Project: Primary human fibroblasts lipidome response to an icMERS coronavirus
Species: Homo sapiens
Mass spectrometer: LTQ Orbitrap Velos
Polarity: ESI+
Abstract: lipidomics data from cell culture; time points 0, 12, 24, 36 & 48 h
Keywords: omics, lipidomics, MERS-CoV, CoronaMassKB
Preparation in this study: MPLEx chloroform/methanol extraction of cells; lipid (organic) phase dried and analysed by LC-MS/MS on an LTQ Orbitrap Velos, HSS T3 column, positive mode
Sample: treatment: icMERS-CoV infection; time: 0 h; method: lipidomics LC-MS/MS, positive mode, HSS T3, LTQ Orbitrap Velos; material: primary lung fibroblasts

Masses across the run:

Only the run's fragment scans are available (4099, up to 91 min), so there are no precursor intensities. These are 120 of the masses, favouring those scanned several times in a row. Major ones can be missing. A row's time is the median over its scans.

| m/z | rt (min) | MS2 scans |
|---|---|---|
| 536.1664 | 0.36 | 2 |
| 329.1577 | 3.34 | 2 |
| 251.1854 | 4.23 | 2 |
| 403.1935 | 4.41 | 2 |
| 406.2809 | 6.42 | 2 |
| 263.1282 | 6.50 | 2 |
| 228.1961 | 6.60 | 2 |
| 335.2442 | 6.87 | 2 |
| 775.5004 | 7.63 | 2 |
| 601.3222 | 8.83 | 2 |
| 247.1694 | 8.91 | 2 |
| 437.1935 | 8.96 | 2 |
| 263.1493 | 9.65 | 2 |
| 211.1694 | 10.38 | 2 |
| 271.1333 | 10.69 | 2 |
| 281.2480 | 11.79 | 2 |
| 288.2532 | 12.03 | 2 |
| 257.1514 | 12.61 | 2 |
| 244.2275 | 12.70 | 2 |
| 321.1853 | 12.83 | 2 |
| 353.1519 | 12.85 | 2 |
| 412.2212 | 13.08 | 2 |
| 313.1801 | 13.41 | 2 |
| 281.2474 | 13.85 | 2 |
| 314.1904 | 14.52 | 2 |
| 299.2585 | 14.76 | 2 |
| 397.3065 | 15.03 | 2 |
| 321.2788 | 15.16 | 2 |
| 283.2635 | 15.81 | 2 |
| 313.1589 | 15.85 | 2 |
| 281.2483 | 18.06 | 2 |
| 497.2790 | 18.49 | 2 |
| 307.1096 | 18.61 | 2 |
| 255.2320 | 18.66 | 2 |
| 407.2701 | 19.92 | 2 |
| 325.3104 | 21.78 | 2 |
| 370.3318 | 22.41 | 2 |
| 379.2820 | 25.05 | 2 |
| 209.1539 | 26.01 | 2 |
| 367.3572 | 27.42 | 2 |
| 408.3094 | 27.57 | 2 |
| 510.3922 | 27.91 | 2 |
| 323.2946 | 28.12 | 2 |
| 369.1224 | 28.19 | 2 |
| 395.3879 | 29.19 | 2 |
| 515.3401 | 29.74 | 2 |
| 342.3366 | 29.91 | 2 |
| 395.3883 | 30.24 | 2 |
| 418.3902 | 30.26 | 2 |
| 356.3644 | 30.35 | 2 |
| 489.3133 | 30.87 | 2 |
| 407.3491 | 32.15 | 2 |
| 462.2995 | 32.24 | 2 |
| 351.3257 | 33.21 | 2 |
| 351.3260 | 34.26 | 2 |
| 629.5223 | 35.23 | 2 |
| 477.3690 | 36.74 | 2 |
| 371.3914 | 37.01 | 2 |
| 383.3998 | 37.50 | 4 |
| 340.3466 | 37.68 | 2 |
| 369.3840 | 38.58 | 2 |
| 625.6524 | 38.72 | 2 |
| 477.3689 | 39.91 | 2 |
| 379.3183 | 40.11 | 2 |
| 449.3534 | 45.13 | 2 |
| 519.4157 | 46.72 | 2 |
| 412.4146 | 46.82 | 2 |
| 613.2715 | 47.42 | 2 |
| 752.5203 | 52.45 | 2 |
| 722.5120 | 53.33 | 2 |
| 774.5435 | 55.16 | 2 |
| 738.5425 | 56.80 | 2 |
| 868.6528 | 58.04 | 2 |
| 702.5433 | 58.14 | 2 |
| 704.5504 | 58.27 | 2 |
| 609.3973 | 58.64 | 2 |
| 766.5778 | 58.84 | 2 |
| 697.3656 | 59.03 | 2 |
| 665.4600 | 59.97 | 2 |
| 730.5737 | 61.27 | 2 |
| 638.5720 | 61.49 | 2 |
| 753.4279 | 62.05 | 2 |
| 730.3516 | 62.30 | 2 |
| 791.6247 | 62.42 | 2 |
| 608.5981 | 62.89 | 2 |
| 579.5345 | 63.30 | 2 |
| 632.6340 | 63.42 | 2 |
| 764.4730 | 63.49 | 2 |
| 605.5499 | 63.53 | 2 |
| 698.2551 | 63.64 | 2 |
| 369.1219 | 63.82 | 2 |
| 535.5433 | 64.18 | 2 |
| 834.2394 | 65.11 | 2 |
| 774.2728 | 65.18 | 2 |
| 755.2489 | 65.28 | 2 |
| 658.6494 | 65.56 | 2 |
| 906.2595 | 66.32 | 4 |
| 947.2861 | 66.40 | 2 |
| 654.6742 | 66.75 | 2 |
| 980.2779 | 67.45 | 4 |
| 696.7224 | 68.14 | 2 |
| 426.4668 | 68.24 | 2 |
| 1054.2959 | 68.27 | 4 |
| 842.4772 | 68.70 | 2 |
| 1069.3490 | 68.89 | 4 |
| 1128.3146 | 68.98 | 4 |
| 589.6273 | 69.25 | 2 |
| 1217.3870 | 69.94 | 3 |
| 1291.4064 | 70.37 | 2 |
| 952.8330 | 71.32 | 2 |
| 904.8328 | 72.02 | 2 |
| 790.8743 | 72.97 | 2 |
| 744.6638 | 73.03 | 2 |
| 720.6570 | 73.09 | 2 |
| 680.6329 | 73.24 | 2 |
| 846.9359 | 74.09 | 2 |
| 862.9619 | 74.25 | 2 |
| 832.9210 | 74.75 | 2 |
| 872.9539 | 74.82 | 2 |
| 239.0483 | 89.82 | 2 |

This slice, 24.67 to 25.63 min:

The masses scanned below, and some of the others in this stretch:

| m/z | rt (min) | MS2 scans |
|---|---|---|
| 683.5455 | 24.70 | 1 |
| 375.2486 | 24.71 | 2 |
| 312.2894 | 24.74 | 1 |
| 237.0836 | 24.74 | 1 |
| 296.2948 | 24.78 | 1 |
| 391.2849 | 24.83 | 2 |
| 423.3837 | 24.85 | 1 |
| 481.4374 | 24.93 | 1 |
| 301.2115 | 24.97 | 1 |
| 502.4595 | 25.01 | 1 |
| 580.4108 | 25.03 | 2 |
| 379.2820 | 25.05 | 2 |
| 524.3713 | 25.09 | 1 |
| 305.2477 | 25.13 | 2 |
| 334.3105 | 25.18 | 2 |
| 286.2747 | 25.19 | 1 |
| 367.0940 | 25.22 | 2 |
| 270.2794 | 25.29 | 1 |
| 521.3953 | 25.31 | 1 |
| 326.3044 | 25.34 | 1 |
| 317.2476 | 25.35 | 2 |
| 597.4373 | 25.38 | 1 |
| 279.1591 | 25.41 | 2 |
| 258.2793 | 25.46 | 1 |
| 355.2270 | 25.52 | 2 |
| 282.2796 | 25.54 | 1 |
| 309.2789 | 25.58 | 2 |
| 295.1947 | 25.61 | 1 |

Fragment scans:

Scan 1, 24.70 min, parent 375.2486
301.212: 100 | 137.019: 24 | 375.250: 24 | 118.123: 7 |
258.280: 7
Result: Tentative formulas, best first: C18H35N2O6+, score 0.70. If right, neutral C18H34N2O6, [M+H]+. Under C18H35N2O6+: assigned product ions: 301.212 C15H29N2O4+, 137.019 C2H5N2O5+, 118.123 C6H16NO+. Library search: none.

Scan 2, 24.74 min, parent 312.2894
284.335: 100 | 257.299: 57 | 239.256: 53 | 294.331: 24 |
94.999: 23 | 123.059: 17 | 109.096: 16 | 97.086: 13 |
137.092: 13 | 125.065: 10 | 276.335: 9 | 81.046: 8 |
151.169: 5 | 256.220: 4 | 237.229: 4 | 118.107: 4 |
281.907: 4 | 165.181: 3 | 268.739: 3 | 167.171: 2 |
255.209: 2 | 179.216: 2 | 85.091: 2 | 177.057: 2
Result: Ion formula probably C19H38NO2+. Much of the strong signal is not assigned to this ion.

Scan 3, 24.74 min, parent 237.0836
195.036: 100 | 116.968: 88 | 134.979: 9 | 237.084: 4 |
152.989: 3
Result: Likely inorganic or metal-containing ion.

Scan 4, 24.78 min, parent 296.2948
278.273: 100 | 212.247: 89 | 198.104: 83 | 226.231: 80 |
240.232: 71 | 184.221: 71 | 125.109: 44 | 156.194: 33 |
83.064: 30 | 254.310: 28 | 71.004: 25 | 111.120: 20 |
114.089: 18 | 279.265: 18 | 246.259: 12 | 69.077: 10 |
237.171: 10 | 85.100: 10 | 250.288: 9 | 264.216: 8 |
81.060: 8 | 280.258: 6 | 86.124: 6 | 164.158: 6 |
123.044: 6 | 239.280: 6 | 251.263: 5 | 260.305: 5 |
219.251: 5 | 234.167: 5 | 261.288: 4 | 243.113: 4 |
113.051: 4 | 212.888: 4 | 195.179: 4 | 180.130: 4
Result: Ion formula probably C19H38NO+. Much of the strong signal is not assigned to this ion.

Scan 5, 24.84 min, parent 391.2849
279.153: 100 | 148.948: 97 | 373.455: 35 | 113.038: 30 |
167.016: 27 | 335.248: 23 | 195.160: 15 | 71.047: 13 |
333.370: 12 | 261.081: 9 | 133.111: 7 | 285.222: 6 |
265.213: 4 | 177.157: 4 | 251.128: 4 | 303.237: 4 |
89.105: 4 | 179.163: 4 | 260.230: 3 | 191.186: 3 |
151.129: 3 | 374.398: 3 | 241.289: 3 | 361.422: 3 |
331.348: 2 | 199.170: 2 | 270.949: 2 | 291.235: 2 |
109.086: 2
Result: Ion formula probably C24H39O4+. Much of the strong signal is not assigned to this ion.

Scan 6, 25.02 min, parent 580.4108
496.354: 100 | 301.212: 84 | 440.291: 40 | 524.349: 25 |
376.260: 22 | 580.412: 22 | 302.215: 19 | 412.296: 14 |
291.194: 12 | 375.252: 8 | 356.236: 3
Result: Ion formula probably C35H54N3O4+.
Peaks:
- 291.194 C18H27O3+
- 301.212 C15H29N2O4+
- 376.260 C21H34N3O3+
- 412.296 C25H38N3O2+
- 440.291 C26H38N3O3+
- 496.354 C30H46N3O3+ loss of C5H8O
- 524.349 C31H46N3O4+ loss of C4H8
- 580.412 C35H54N3O4+ precursor

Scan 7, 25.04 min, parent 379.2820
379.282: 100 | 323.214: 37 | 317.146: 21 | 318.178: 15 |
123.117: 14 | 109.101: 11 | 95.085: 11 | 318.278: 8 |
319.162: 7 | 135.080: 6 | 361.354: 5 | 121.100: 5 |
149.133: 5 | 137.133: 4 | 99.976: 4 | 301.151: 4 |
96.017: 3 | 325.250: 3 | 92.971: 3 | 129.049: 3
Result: Ion formula probably C21H40NaO4+. This ion alone may not settle the call.

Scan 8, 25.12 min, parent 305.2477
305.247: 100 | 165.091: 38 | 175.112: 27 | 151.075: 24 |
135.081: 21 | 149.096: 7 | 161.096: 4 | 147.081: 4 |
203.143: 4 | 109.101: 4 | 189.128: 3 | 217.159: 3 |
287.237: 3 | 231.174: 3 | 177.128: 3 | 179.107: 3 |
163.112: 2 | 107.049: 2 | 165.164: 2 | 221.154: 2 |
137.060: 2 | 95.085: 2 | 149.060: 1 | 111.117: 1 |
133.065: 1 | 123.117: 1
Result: Ion formula C20H33O2+; adduct and structure open.
Peaks:
- 95.085 C7H11+
- 107.049 C7H7O+
- 109.101 C8H13+
- 135.081 C9H11O+
- 137.060 C8H9O2+
- 147.081 C10H11O+
- 149.096 C10H13O+
- 151.075 C9H11O2+
- 161.096 C11H13O+
- 163.112 C11H15O+
- 165.091 C10H13O2+
- 165.164 C12H21+
- 175.112 C12H15O+
- 177.128 C12H17O+
- 179.107 C11H15O2+
- 189.128 C13H17O+
- 203.143 C14H19O+
- 217.159 C15H21O+ loss of C5H12O
- 221.154 C14H21O2+ loss of C6H12
- 231.174 C16H23O+ loss of C4H10O
- 287.237 C20H31O+ loss of H2O
- 305.247 C20H33O2+ precursor

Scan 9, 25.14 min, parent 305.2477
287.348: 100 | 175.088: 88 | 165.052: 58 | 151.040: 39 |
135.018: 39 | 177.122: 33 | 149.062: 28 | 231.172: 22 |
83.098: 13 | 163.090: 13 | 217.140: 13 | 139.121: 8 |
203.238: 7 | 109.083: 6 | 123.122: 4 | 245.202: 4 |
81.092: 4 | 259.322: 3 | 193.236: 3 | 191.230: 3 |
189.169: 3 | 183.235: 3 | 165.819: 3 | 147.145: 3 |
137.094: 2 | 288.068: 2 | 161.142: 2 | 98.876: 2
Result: Ion formula C20H33O2+; adduct and structure open. A better scan would help confirm this. Much of the strong signal is not assigned to this ion.

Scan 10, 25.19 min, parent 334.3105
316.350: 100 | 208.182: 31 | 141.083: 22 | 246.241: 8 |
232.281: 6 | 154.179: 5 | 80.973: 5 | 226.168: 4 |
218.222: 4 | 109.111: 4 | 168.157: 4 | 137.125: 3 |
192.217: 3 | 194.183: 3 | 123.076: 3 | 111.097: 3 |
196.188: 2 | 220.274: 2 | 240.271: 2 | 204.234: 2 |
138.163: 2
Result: Ion formula probably C22H40NO+. Much of the strong signal is not assigned to this ion.

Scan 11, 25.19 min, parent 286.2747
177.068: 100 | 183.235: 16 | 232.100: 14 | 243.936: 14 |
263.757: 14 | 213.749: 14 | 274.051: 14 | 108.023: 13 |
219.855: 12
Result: Ion formula probably C17H36NO2+.

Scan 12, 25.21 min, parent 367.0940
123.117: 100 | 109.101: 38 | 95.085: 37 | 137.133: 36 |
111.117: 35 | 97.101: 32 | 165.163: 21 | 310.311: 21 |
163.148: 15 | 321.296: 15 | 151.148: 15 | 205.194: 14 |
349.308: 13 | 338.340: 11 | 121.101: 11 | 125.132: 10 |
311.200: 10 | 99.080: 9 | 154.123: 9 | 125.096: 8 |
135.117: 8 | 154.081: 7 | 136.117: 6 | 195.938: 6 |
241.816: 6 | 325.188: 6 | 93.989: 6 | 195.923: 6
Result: Fragments with one fitting formula: 165.163 C12H21+, 163.148 C12H19+, 154.123 C9H16NO+, 151.148 C11H19+, 137.133 C10H17+, 135.117 C10H15+, 125.132 C9H17+, 123.117 C9H15+, 121.101 C9H13+, 111.117 C8H15+, 109.101 C8H13+, 97.101 C7H13+, 95.085 C7H11+. No formula scored well. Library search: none.

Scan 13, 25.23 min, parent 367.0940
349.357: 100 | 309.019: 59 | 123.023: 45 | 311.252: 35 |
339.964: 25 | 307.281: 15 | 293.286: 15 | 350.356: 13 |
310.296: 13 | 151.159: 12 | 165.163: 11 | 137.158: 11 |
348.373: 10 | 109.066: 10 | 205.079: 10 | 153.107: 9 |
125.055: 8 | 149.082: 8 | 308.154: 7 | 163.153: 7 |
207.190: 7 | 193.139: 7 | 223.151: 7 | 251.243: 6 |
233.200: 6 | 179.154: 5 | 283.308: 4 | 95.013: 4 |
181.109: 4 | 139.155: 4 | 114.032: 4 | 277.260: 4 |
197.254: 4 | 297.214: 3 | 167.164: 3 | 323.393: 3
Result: Fragments with one fitting formula: 165.163 C12H21+, 109.066 C7H9O+. No formula scored well. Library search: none.

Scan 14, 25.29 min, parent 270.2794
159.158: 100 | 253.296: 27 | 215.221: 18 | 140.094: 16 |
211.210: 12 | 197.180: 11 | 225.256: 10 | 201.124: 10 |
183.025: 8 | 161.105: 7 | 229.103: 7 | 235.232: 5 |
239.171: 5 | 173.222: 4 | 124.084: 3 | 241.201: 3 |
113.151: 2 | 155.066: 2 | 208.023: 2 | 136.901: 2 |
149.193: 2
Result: Ion formula probably C17H36NO+. Much of the strong signal is not assigned to this ion.

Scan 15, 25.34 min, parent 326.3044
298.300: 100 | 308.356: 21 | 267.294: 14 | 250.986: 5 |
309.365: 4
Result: Ion formula probably C20H40NO2+. Much of the strong signal is not assigned to this ion.

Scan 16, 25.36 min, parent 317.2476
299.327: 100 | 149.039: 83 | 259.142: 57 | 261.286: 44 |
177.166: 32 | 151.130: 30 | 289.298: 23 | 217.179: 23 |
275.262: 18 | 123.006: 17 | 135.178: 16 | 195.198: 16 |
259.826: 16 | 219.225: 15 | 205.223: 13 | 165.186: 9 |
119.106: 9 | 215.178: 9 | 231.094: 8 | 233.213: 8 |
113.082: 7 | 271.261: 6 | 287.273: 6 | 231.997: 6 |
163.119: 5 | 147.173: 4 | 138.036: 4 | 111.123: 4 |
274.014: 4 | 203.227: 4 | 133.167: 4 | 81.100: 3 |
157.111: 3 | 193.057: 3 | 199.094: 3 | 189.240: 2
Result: Ion formula C21H33O2+; adduct and structure open. A better scan would help confirm this. Much of the strong signal is not assigned to this ion.

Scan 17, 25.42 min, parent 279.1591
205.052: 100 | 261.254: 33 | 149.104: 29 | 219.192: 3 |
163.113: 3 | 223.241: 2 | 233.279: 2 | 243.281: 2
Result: Ion formula C16H23O4+; adduct and structure open. A better scan would help confirm this. Much of the strong signal is not assigned to this ion.

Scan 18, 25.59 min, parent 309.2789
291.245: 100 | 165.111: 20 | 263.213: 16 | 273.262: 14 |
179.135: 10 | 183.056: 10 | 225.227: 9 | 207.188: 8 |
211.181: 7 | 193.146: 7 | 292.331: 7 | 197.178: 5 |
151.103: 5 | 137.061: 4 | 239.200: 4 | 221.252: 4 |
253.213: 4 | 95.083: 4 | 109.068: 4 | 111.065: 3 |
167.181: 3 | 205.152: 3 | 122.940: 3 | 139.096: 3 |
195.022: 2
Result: Ion formula C20H37O2+; adduct and structure open. A better scan would help confirm this. Much of the strong signal is not assigned to this ion.

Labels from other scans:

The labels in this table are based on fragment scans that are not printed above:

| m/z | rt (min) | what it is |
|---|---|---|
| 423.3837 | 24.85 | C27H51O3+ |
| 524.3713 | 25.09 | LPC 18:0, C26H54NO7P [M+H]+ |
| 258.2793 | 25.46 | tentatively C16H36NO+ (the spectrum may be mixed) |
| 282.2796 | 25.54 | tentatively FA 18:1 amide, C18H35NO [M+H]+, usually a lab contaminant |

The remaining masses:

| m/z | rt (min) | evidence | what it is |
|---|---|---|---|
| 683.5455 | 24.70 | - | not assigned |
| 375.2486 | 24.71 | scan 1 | not assigned |
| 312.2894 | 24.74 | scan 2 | tentatively C19H38NO2+ (the spectrum may be mixed) |
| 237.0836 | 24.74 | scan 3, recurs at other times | probably an inorganic or metal-containing ion (perhaps background, or a peak's tail) |
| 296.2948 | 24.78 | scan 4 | tentatively C19H38NO+ (the spectrum may be mixed) |
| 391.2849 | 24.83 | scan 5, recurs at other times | tentatively C24H39O4+ (the spectrum may be mixed) (perhaps background, or a peak's tail) |
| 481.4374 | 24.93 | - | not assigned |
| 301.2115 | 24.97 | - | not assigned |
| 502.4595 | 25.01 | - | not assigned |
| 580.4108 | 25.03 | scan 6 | tentatively C35H54N3O4+ |
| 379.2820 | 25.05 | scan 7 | tentatively C21H40NaO4+ |
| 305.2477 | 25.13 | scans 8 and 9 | C20H33O2+ |
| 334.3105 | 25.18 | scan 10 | tentatively C22H40NO+ (the spectrum may be mixed) |
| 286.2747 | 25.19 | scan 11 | tentatively C17H36NO2+ |
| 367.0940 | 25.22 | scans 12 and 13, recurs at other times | not assigned (perhaps background, or a peak's tail) |
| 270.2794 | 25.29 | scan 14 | tentatively C17H36NO+ (the spectrum may be mixed) |
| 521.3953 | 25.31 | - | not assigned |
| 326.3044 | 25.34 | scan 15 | tentatively C20H40NO2+ (the spectrum may be mixed) |
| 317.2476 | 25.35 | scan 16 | probably C21H33O2+ (the spectrum may be mixed) |
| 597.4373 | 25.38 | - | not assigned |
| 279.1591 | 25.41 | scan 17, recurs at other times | probably C16H23O4+ (the spectrum may be mixed) (perhaps background, or a peak's tail) |
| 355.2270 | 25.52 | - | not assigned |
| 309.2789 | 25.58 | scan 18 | probably C20H37O2+ (the spectrum may be mixed) |
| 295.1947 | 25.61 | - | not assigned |